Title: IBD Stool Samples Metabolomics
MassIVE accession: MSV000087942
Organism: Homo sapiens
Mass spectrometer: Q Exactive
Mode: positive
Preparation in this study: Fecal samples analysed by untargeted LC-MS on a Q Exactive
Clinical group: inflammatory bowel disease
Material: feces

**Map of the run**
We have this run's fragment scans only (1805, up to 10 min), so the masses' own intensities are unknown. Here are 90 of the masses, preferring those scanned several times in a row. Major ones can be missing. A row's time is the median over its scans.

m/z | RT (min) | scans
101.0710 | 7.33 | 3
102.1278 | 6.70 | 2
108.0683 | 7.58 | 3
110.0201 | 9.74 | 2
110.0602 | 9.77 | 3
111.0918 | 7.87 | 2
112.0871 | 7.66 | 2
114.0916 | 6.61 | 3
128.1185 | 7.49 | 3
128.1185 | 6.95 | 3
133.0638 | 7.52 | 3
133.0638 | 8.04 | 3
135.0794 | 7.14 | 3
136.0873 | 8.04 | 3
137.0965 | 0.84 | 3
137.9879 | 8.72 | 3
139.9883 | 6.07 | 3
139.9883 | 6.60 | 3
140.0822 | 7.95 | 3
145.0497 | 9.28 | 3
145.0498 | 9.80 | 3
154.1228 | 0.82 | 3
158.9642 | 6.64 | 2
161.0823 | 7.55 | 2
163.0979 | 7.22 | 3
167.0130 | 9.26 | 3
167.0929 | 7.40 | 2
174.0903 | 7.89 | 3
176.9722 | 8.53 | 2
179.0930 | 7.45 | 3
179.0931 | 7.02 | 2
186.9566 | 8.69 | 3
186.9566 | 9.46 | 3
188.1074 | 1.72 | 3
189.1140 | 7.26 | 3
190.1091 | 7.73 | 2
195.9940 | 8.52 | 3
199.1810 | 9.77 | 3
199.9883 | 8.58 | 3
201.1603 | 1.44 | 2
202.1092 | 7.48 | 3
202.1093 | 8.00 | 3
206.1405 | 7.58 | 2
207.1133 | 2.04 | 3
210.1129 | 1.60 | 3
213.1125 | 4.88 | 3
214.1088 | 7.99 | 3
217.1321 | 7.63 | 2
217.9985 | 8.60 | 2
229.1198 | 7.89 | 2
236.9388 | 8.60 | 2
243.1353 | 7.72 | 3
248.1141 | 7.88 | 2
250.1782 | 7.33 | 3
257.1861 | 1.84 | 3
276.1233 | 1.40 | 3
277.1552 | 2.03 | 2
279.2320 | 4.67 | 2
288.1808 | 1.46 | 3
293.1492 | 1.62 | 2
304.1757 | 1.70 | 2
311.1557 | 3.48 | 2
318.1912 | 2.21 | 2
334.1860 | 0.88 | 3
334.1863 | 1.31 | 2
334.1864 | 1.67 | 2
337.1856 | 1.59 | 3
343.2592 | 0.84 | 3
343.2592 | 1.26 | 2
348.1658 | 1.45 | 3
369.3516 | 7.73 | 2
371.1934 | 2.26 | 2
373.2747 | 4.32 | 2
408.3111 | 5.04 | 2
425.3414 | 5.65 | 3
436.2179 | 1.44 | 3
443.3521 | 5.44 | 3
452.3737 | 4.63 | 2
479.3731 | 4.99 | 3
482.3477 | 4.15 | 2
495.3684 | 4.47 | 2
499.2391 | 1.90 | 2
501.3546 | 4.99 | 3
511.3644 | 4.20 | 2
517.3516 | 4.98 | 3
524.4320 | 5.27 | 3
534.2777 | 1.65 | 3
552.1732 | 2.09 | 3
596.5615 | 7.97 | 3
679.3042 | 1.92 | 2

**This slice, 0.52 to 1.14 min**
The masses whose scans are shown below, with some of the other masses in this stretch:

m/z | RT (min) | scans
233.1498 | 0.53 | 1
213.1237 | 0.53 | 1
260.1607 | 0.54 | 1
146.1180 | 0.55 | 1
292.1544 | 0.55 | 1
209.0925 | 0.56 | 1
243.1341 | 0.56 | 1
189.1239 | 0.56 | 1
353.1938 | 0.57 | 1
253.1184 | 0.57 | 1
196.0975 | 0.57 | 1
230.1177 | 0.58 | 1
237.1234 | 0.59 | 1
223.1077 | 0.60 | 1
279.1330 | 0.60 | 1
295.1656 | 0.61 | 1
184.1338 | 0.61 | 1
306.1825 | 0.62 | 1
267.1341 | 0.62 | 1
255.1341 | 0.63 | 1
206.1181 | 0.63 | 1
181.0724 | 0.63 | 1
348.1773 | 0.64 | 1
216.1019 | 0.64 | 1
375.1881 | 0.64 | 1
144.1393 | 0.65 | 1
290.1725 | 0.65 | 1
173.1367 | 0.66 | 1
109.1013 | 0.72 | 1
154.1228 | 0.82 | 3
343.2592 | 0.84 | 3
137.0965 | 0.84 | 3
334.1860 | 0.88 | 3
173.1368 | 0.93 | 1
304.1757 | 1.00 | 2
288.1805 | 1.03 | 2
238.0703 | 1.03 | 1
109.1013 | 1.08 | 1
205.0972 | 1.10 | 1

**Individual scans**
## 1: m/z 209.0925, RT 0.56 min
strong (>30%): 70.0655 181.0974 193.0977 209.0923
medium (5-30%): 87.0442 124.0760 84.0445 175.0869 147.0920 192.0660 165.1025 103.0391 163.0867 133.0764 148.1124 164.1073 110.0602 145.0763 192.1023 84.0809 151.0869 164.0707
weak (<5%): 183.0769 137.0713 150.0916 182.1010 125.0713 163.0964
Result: Ion formula C10H13N2O3+; adduct and structure open.
Peak formulas, by exact mass:
  70.0655 = C4H8N+ (C6H5NO3 lost)
  84.0445 = C4H6NO+ (C6H7NO2 lost)
  84.0809 = C5H10N+ (C5H3NO3 lost)
  87.0442 = C4H7O2+ (C6H6N2O lost)
  103.0391 = C4H7O3+ (C6H6N2 lost)
  110.0602 = C6H8NO+ (C4H5NO2 lost)
  124.0760 = C7H10NO+ (C3H3NO2 lost)
  125.0713 = C6H9N2O+ (C4H4O2 lost)
  133.0764 = C8H9N2+ (C2H4O3 lost)
  137.0713 = C7H9N2O+ (C3H4O2 lost)
  145.0763 = C9H9N2+ (CH2O2 + H2O lost)
  147.0920 = C9H11N2+ (CH2O3 lost)
  150.0916 = C9H12NO+ (CHNO2 lost)
  151.0869 = C8H11N2O+ (C2H2O2 lost)
  163.0867 = C9H11N2O+ (CH2O2 lost)
  164.0707 = C9H10NO2+ (CH3NO lost)
  165.1025 = C9H13N2O+ (CO2 lost)
  181.0974 = C9H13N2O2+ (CO lost)
  183.0769 = C8H11N2O3+ (C2H2 lost)
  192.0660 = C10H10NO3+ (NH3 lost)
  209.0923 = C10H13N2O3+ precursor

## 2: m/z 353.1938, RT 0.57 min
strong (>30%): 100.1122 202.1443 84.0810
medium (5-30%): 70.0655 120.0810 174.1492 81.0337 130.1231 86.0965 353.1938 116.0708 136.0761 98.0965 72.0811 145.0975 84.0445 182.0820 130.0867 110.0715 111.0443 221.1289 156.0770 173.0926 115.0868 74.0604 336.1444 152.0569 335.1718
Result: Small ions: 174.1492 C9H20NO2+, 173.0926 C7H13N2O3+, 156.0770 C6H10N3O2+, 145.0975 C6H13N2O2+, 136.0761 C8H10NO+, 130.1231 C7H16NO+, 130.0867 C6H12NO2+, 120.0810 C8H10N+, 116.0708 C5H10NO2+, 115.0868 C5H11N2O+, 111.0443 C6H7O2+, 110.0715 C5H8N3+, 100.1122 C6H14N+, 98.0965 C6H12N+, 86.0965 C5H12N+, 84.0810 C5H10N+, 84.0445 C4H6NO+, 81.0337 C5H5O+, 74.0604 C3H8NO+, 72.0811 C4H10N+, 70.0655 C4H8N+. Candidate ion formulas, none certain: C15H25N6O4+ 0.22.

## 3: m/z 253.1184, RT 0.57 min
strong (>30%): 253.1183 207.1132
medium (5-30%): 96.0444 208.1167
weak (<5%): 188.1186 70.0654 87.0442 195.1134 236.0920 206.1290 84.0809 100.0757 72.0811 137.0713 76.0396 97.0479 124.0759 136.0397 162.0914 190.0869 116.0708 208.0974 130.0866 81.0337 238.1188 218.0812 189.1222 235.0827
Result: Ion formula C12H17N2O4+; adduct and structure open.
Peak formulas, by exact mass:
  70.0654 = C4H8N+ (C8H9NO4 lost)
  72.0811 = C4H10N+ (C8H7NO4 lost)
  84.0809 = C5H10N+ (C7H7NO4 lost)
  87.0442 = C4H7O2+ (C8H10N2O2 lost)
  96.0444 = C5H6NO+ (C7H11NO3 lost)
  100.0757 = C5H10NO+ (C7H7NO3 lost)
  137.0713 = C7H9N2O+ (C5H8O3 lost)
  195.1134 = C10H15N2O2+ (C2H2O2 lost)
  207.1132 = C11H15N2O2+ (CH2O2 lost)
  236.0920 = C12H14NO4+ (NH3 lost)
  253.1183 = C12H17N2O4+ precursor

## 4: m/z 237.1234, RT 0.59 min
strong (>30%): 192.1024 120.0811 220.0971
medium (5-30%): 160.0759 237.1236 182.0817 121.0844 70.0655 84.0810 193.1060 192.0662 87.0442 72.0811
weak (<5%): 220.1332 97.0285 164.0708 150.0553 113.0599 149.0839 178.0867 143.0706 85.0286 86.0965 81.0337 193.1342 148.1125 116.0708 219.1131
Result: C12H17N2O3+; most likely C12H16N2O3 as [M+H]+. No structure assigned.
Peak formulas, by exact mass:
  70.0655 = C4H8N+ (C8H9NO3 lost)
  72.0811 = C4H10N+ (C8H7NO3 lost)
  84.0810 = C5H10N+ (C7H7NO3 lost)
  87.0442 = C4H7O2+ (C8H10N2O lost)
  97.0285 = C5H5O2+ (C7H12N2O lost)
  120.0811 = C8H10N+ (C4H7NO3 lost)
  150.0553 = C8H8NO2+ (C4H9NO lost)
  160.0759 = C10H10NO+ (C2H7NO2 lost)
  164.0708 = C9H10NO2+ (C3H7NO lost)
  182.0817 = C9H12NO3+ (C3H5N lost)
  192.0662 = C10H10NO3+ (C2H7N lost)
  192.1024 = C11H14NO2+ (CH3NO lost)
  220.0971 = C12H14NO3+ (NH3 lost)
  237.1236 = C12H17N2O3+ precursor

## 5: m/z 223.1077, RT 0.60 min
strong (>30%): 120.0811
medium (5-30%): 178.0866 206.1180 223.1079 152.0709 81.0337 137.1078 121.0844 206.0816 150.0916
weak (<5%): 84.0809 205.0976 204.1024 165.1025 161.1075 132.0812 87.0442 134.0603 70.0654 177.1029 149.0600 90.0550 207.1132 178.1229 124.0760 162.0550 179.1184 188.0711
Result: C11H15N2O3+; most likely C11H14N2O3 as [M+H]+. No structure assigned.
Ranked candidates for C11H14N2O3 [M+H]+:
  Glycyl-phenylalanine, NCC(=O)NC(Cc1ccccc1)C(=O)O (0.48)
  none of these (0.52)
Peak formulas, by exact mass:
  81.0337 = C5H5O+ (C6H10N2O2 lost)
  84.0809 = C5H10N+ (C6H5NO3 lost)
  120.0811 = C8H10N+ (C3H5NO3 lost)
  137.1078 = C8H13N2+ (C3H2O3 lost)
  150.0916 = C9H12NO+ (C2H3NO2 lost)
  152.0709 = C8H10NO2+ (C3H5NO lost)
  178.0866 = C10H12NO2+ (CH3NO lost)
  205.0976 = C11H13N2O2+ (H2O lost)
  206.0816 = C11H12NO3+ (NH3 lost)
  223.1079 = C11H15N2O3+ precursor

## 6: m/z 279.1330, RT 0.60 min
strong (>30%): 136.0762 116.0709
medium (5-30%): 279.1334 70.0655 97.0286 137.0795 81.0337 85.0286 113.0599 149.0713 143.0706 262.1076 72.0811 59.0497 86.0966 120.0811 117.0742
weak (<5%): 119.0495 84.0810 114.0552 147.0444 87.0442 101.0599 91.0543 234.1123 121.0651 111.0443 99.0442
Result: [M+H]+ of tyrosyl-proline (C14H18N2O4); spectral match. NC(Cc1ccc(O)cc1)C(=O)N1CCCC1C(=O)O No standard was run, so an isomer is possible.
Peak formulas, by exact mass:
  70.0655 = C4H8N+ pyrrolinium (proline/pyrrolidine immonium)
  72.0811 = C4H10N+
  84.0810 = C5H10N+ (C9H9NO4 lost)
  85.0286 = C4H5O2+ (C10H14N2O2 lost)
  86.0966 = C5H12N+ (C9H7NO4 lost)
  91.0543 = C7H7+ benzyl/tropylium
  114.0552 = C5H8NO2+ (piece *N1CCCC1C(=O)O)
  116.0709 = C5H10NO2+ (piece *N1CCCC1C(=O)O)
  119.0495 = C8H7O+ (C6H12N2O3 lost)
  120.0811 = C8H10N+ phenylalanine immonium
  121.0651 = C8H9O+ (C6H10N2O3 lost)
  136.0762 = C8H10NO+ tyrosine immonium
  147.0444 = C9H7O2+ (C5H12N2O2 lost)
  234.1123 = C13H16NO3+ (CH3NO lost)
  262.1076 = C14H16NO4+ (NH3 lost)
  279.1334 = C14H19N2O4+ precursor

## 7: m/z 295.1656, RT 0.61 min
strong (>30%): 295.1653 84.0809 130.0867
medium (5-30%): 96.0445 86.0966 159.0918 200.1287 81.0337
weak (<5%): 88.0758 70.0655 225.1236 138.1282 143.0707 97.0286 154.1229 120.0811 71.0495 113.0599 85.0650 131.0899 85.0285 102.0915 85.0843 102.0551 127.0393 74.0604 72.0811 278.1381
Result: Ion formula C15H23N2O4+; adduct and structure open.
Peak formulas, by exact mass:
  70.0655 = C4H8N+
  71.0495 = C4H7O+
  72.0811 = C4H10N+
  74.0604 = C3H8NO+
  81.0337 = C5H5O+
  84.0809 = C5H10N+
  85.0285 = C4H5O2+
  85.0650 = C5H9O+
  86.0966 = C5H12N+
  88.0758 = C4H10NO+
  96.0445 = C5H6NO+ (C10H17NO3 lost)
  97.0286 = C5H5O2+ (C10H18N2O2 lost)
  102.0551 = C4H8NO2+ (C11H15NO2 lost)
  102.0915 = C5H12NO+ (C10H11NO3 lost)
  113.0599 = C6H9O2+ (C9H14N2O2 lost)
  120.0811 = C8H10N+ (C7H13NO4 lost)
  127.0393 = C6H7O3+ (C9H16N2O lost)
  130.0867 = C6H12NO2+ (C9H11NO2 lost)
  138.1282 = C9H16N+ (C6H7NO4 lost)
  143.0707 = C7H11O3+ (C8H12N2O lost)
  154.1229 = C9H16NO+ (C6H7NO3 lost)
  159.0918 = C10H11N2+ (C5H12O4 lost)
  200.1287 = C10H18NO3+ (C5H5NO lost)
  225.1236 = C11H17N2O3+ (C4H6O lost)
  295.1653 = C15H23N2O4+ precursor

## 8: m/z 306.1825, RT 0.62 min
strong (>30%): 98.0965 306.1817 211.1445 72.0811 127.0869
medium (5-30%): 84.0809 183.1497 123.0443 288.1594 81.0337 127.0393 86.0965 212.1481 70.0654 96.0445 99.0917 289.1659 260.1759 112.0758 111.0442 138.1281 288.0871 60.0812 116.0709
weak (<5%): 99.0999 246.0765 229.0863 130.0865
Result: Best ion formula, uncertain: C16H24N3O3+.
Peak formulas, by exact mass:
  60.0812 = C3H10N+
  70.0654 = C4H8N+
  72.0811 = C4H10N+
  81.0337 = C5H5O+
  84.0809 = C5H10N+
  86.0965 = C5H12N+
  96.0445 = C5H6NO+
  98.0965 = C6H12N+
  99.0917 = C5H11N2+
  111.0442 = C6H7O2+ (C10H17N3O lost)
  112.0758 = C6H10NO+ (C10H14N2O2 lost)
  116.0709 = C5H10NO2+ (C11H14N2O lost)
  123.0443 = C7H7O2+ (C9H17N3O lost)
  127.0393 = C6H7O3+ (C10H17N3 lost)
  127.0869 = C6H11N2O+ (C10H13NO2 lost)
  130.0865 = C6H12NO2+ (C10H12N2O lost)
  138.1281 = C9H16N+ (C7H8N2O3 lost)
  183.1497 = C10H19N2O+ (C6H5NO2 lost)
  211.1445 = C11H19N2O2+ (C5H5NO lost)
  260.1759 = C15H22N3O+ (CH2O2 lost)
  306.1817 = C16H24N3O3+ precursor

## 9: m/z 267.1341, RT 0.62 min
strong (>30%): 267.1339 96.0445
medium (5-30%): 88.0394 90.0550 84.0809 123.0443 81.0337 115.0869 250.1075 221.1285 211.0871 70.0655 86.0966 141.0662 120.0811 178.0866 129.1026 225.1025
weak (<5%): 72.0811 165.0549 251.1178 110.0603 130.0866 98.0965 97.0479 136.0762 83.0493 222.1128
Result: C13H19N2O4+; most likely C13H18N2O4 as [M+H]+. No structure assigned.
Peak formulas, by exact mass:
  70.0655 = C4H8N+ (C9H11NO4 lost)
  72.0811 = C4H10N+ (C9H9NO4 lost)
  81.0337 = C5H5O+ (C8H14N2O3 lost)
  83.0493 = C5H7O+ (C8H12N2O3 lost)
  84.0809 = C5H10N+ (C8H9NO4 lost)
  86.0966 = C5H12N+ (C8H7NO4 lost)
  88.0394 = C3H6NO2+ (C10H13NO2 lost)
  90.0550 = C3H8NO2+ (C10H11NO2 lost)
  96.0445 = C5H6NO+ (C8H13NO3 lost)
  98.0965 = C6H12N+ (C7H7NO4 lost)
  110.0603 = C6H8NO+ (C7H11NO3 lost)
  115.0869 = C5H11N2O+ (C8H8O3 lost)
  120.0811 = C8H10N+ (C5H9NO4 lost)
  123.0443 = C7H7O2+ (C6H12N2O2 lost)
  129.1026 = C6H13N2O+ (C7H6O3 lost)
  130.0866 = C6H12NO2+ (C7H7NO2 lost)
  136.0762 = C8H10NO+ (C5H9NO3 lost)
  141.0662 = C6H9N2O2+ (C7H10O2 lost)
  165.0549 = C9H9O3+ (C4H10N2O lost)
  178.0866 = C10H12NO2+ (C3H7NO2 lost)
  221.1285 = C12H17N2O2+ (CH2O2 lost)
  222.1128 = C12H16NO3+ (CH3NO lost)
  250.1075 = C13H16NO4+ (NH3 lost)
  267.1339 = C13H19N2O4+ precursor

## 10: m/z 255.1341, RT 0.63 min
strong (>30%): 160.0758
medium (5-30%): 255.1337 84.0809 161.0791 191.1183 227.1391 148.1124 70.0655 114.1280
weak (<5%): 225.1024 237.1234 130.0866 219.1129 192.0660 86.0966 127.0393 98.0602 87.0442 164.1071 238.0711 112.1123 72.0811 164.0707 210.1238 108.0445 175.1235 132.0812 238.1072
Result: Ion formula C12H19N2O4+; adduct and structure open.
Peak formulas, by exact mass:
  70.0655 = C4H8N+ (C8H11NO4 lost)
  84.0809 = C5H10N+ (C7H9NO4 lost)
  114.1280 = C7H16N+ (C5H3NO4 lost)
  148.1124 = C10H14N+ (C2H5NO4 lost)
  160.0758 = C10H10NO+
  191.1183 = C11H15N2O+ (CH2O2 + H2O lost)
  227.1391 = C11H19N2O3+ (CO lost)
  255.1337 = C12H19N2O4+ precursor

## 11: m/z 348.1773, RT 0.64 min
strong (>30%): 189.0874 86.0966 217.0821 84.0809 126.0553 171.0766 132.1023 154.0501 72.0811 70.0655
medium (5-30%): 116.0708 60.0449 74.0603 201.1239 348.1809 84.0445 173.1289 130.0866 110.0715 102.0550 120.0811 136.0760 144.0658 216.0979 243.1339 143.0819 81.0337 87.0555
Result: C14H26N3O7+; most likely C14H25N3O7 as [M+H]+. No structure assigned.
Peak formulas, by exact mass:
  60.0449 = C2H6NO+
  70.0655 = C4H8N+
  72.0811 = C4H10N+
  74.0603 = C3H8NO+
  81.0337 = C5H5O+
  84.0445 = C4H6NO+
  84.0809 = C5H10N+
  86.0966 = C5H12N+
  87.0555 = C3H7N2O+
  102.0550 = C4H8NO2+
  110.0715 = C5H8N3+
  116.0708 = C5H10NO2+
  120.0811 = C8H10N+
  126.0553 = C6H8NO2+
  130.0866 = C6H12NO2+
  132.1023 = C6H14NO2+
  136.0760 = C8H10NO+
  143.0819 = C6H11N2O2+
  144.0658 = C6H10NO3+
  154.0501 = C7H8NO3+ (C7H18N2O4 lost)
  171.0766 = C7H11N2O3+ (C7H15NO4 lost)
  173.1289 = C8H17N2O2+ (C6H9NO5 lost)
  189.0874 = C7H13N2O4+ (C7H13NO3 lost)
  201.1239 = C9H17N2O3+ (C5H9NO4 lost)
  216.0979 = C8H14N3O4+ (C6H12O3 lost)
  217.0821 = C8H13N2O5+ (C6H13NO2 lost)
  243.1339 = C11H19N2O4+ (C3H7NO3 lost)
  348.1809 = C14H26N3O7+ precursor

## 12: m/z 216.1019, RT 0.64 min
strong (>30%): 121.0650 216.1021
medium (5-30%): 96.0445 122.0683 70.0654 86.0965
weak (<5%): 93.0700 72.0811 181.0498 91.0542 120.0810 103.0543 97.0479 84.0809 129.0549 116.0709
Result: Ion formula C13H14NO2+; adduct and structure open.
Peak formulas, by exact mass:
  70.0654 = C4H8N+ (C9H6O2 lost)
  96.0445 = C5H6NO+ (C8H8O lost)
  121.0650 = C8H9O+ (C5H5NO lost)
  216.1021 = C13H14NO2+ precursor

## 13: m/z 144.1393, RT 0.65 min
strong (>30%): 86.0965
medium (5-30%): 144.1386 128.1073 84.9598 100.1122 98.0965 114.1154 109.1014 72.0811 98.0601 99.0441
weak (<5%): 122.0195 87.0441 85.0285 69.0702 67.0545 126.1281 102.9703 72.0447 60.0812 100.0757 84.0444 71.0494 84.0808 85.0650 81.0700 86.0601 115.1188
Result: Losses from the precursor: C2H6O to 98.0965. Small ions: 128.1073 C7H14NO+, 100.1122 C6H14N+, 98.0965 C6H12N+, 86.0965 C5H12N+, 72.0811 C4H10N+.

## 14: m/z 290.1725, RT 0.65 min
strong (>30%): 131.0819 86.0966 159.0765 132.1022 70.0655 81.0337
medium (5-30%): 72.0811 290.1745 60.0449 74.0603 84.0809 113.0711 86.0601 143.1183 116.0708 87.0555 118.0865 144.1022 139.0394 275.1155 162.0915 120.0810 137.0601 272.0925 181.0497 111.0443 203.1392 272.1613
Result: C12H24N3O5+; most likely C12H23N3O5 as [M+H]+. No structure assigned.
Peak formulas, by exact mass:
  60.0449 = C2H6NO+
  70.0655 = C4H8N+
  72.0811 = C4H10N+
  74.0603 = C3H8NO+
  81.0337 = C5H5O+
  84.0809 = C5H10N+
  86.0601 = C4H8NO+
  86.0966 = C5H12N+
  87.0555 = C3H7N2O+
  111.0443 = C6H7O2+ (C6H17N3O3 lost)
  113.0711 = C5H9N2O+ (C7H15NO4 lost)
  116.0708 = C5H10NO2+ (C7H14N2O3 lost)
  118.0865 = C5H12NO2+ (C7H12N2O3 lost)
  120.0810 = C8H10N+
  131.0819 = C5H11N2O2+ (C7H13NO3 lost)
  132.1022 = C6H14NO2+ (C6H10N2O3 lost)
  137.0601 = C8H9O2+
  139.0394 = C7H7O3+
  143.1183 = C7H15N2O+ (C5H9NO4 lost)
  144.1022 = C7H14NO2+ (C5H10N2O3 lost)
  159.0765 = C6H11N2O3+ (C6H13NO2 lost)
  162.0915 = C10H12NO+
  203.1392 = C9H19N2O3+ (C3H5NO2 lost)
  272.1613 = C12H22N3O4+ (H2O lost)
  290.1745 = C12H24N3O5+ precursor

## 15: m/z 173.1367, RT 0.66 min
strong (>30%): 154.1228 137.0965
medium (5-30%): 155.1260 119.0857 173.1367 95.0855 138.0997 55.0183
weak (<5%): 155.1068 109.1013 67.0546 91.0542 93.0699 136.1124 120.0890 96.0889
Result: [M+H]+ of C9H17NO2, probably gabapentin, NCC1(CC(=O)O)CCCCC1. Likely class: Carboxylic acids and derivatives. The selected precursor is its M+1 isotope peak.

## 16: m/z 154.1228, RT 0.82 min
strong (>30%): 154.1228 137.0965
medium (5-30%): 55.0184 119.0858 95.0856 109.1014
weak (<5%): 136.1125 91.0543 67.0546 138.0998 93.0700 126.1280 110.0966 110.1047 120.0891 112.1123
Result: Ion formula C9H16NO+; adduct and structure open.
Peak formulas, by exact mass:
  55.0184 = C3H3O+ (C6H13N lost)
  67.0546 = C5H7+ (C4H9NO lost)
  91.0543 = C7H7+
  93.0700 = C7H9+ (C2H7NO lost)
  95.0856 = C7H11+ (C2H5NO lost)
  109.1014 = C8H13+ (CH3NO lost)
  110.0966 = C7H12N+ (C2H4O lost)
  119.0858 = C9H11+ (H2O + NH3 lost)
  126.1280 = C8H16N+ (CO lost)
  136.1125 = C9H14N+ (H2O lost)
  137.0965 = C9H13O+ (NH3 lost)
  154.1228 = C9H16NO+ precursor

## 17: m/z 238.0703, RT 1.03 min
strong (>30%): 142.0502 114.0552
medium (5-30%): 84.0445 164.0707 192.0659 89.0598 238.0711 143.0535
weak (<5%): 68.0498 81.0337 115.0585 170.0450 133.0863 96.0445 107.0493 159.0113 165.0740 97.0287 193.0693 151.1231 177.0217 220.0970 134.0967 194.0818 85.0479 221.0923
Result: Tentatively O=C(CN1C(=O)CCC1C(=O)O)c1ccco1 (C11H11NO5, [M+H]+).
Ranked candidates for C11H11NO5 [M+H]+:
  O=C(CN1C(=O)CCC1C(=O)O)c1ccco1 (0.70)
  none of these (0.30)
Peak formulas, by exact mass:
  68.0498 = C4H6N+ (C7H6O5 lost)
  81.0337 = C5H5O+ (C6H7NO4 lost)
  84.0445 = C4H6NO+ (C7H6O4 lost)
  114.0552 = C5H8NO2+ (C6H4O3 lost)
  142.0502 = C6H8NO3+ (C5H4O2 lost)
  164.0707 = C9H10NO2+ (C2H2O3 lost)
  192.0659 = C10H10NO3+ (CH2O2 lost)
  238.0711 = C11H12NO5+ precursor

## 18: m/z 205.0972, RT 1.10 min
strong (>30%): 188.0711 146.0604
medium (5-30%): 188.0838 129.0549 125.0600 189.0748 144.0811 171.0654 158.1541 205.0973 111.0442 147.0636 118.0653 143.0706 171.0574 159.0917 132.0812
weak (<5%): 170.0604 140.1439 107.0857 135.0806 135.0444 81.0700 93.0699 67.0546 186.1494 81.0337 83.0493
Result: Level 3: C11H12N2O2 | [M+H]+ | Tryptophan or isomer | [nH]1cc(CC(N)C(=O)O)c2ccccc12 Could also be O=C(O)CNCc1c[nH]c2ccccc12.
Peak formulas, by exact mass:
  118.0653 = C8H8N+ (C3H5NO2 lost)
  132.0812 = C9H10N+ (C2H3NO2 lost)
  144.0811 = C10H10N+ (CH3NO2 lost)
  146.0604 = C9H8NO+ (C2H5NO lost)
  159.0917 = C10H11N2+ (CH2O2 lost)
  170.0604 = C11H8NO+ (H2O + NH3 lost)
  188.0711 = C11H10NO2+ (NH3 lost)
  205.0973 = C11H13N2O2+ precursor

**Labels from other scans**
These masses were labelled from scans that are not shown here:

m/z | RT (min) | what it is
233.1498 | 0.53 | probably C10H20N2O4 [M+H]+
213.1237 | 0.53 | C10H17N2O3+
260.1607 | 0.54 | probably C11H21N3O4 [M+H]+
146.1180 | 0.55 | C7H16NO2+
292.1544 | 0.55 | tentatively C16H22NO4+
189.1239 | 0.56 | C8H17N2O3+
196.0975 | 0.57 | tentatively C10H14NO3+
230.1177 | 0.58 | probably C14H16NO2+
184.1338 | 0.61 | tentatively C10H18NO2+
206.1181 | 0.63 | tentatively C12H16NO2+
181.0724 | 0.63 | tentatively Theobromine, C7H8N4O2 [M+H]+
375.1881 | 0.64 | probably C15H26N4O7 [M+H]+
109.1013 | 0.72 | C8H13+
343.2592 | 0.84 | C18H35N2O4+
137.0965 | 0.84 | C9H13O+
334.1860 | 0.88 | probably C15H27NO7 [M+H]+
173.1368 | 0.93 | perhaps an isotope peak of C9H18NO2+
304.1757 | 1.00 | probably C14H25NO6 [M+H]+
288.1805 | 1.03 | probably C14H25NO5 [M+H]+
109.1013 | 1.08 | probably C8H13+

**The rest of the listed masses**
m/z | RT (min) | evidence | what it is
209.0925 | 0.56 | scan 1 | C10H13N2O3+
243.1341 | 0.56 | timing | probably [M+H-NH3]+ of the molecule that gives 260.1607 (C11H21N3O4)
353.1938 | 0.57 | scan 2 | unknown
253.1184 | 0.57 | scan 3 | C12H17N2O4+
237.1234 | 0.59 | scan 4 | probably C12H16N2O3 [M+H]+
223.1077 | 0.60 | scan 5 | probably C11H14N2O3 [M+H]+
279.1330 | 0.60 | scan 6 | putatively tyrosyl-proline, C14H18N2O4 [M+H]+
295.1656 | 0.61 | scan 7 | C15H23N2O4+
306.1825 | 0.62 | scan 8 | tentatively C16H24N3O3+
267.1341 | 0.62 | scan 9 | probably C13H18N2O4 [M+H]+
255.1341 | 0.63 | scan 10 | C12H19N2O4+
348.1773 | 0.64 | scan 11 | probably C14H25N3O7 [M+H]+
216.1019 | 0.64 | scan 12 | C13H14NO2+
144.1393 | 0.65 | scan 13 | unknown
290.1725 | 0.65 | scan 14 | probably C12H23N3O5 [M+H]+
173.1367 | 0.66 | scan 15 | perhaps an isotope peak of C9H18NO2+
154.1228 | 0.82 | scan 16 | C9H16NO+
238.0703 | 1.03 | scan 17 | tentatively O=C(CN1C(=O)CCC1C(=O)O)c1ccco1, C11H11NO5 [M+H]+
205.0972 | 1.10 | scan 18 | tentatively Tryptophan or an isomer, C11H12N2O2 [M+H]+

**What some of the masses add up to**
- At 0.54 min, 2 masses probably come from one molecule, C11H21N3O4: 260.1607 [M+H]+ and 243.1341 [M+H-NH3]+.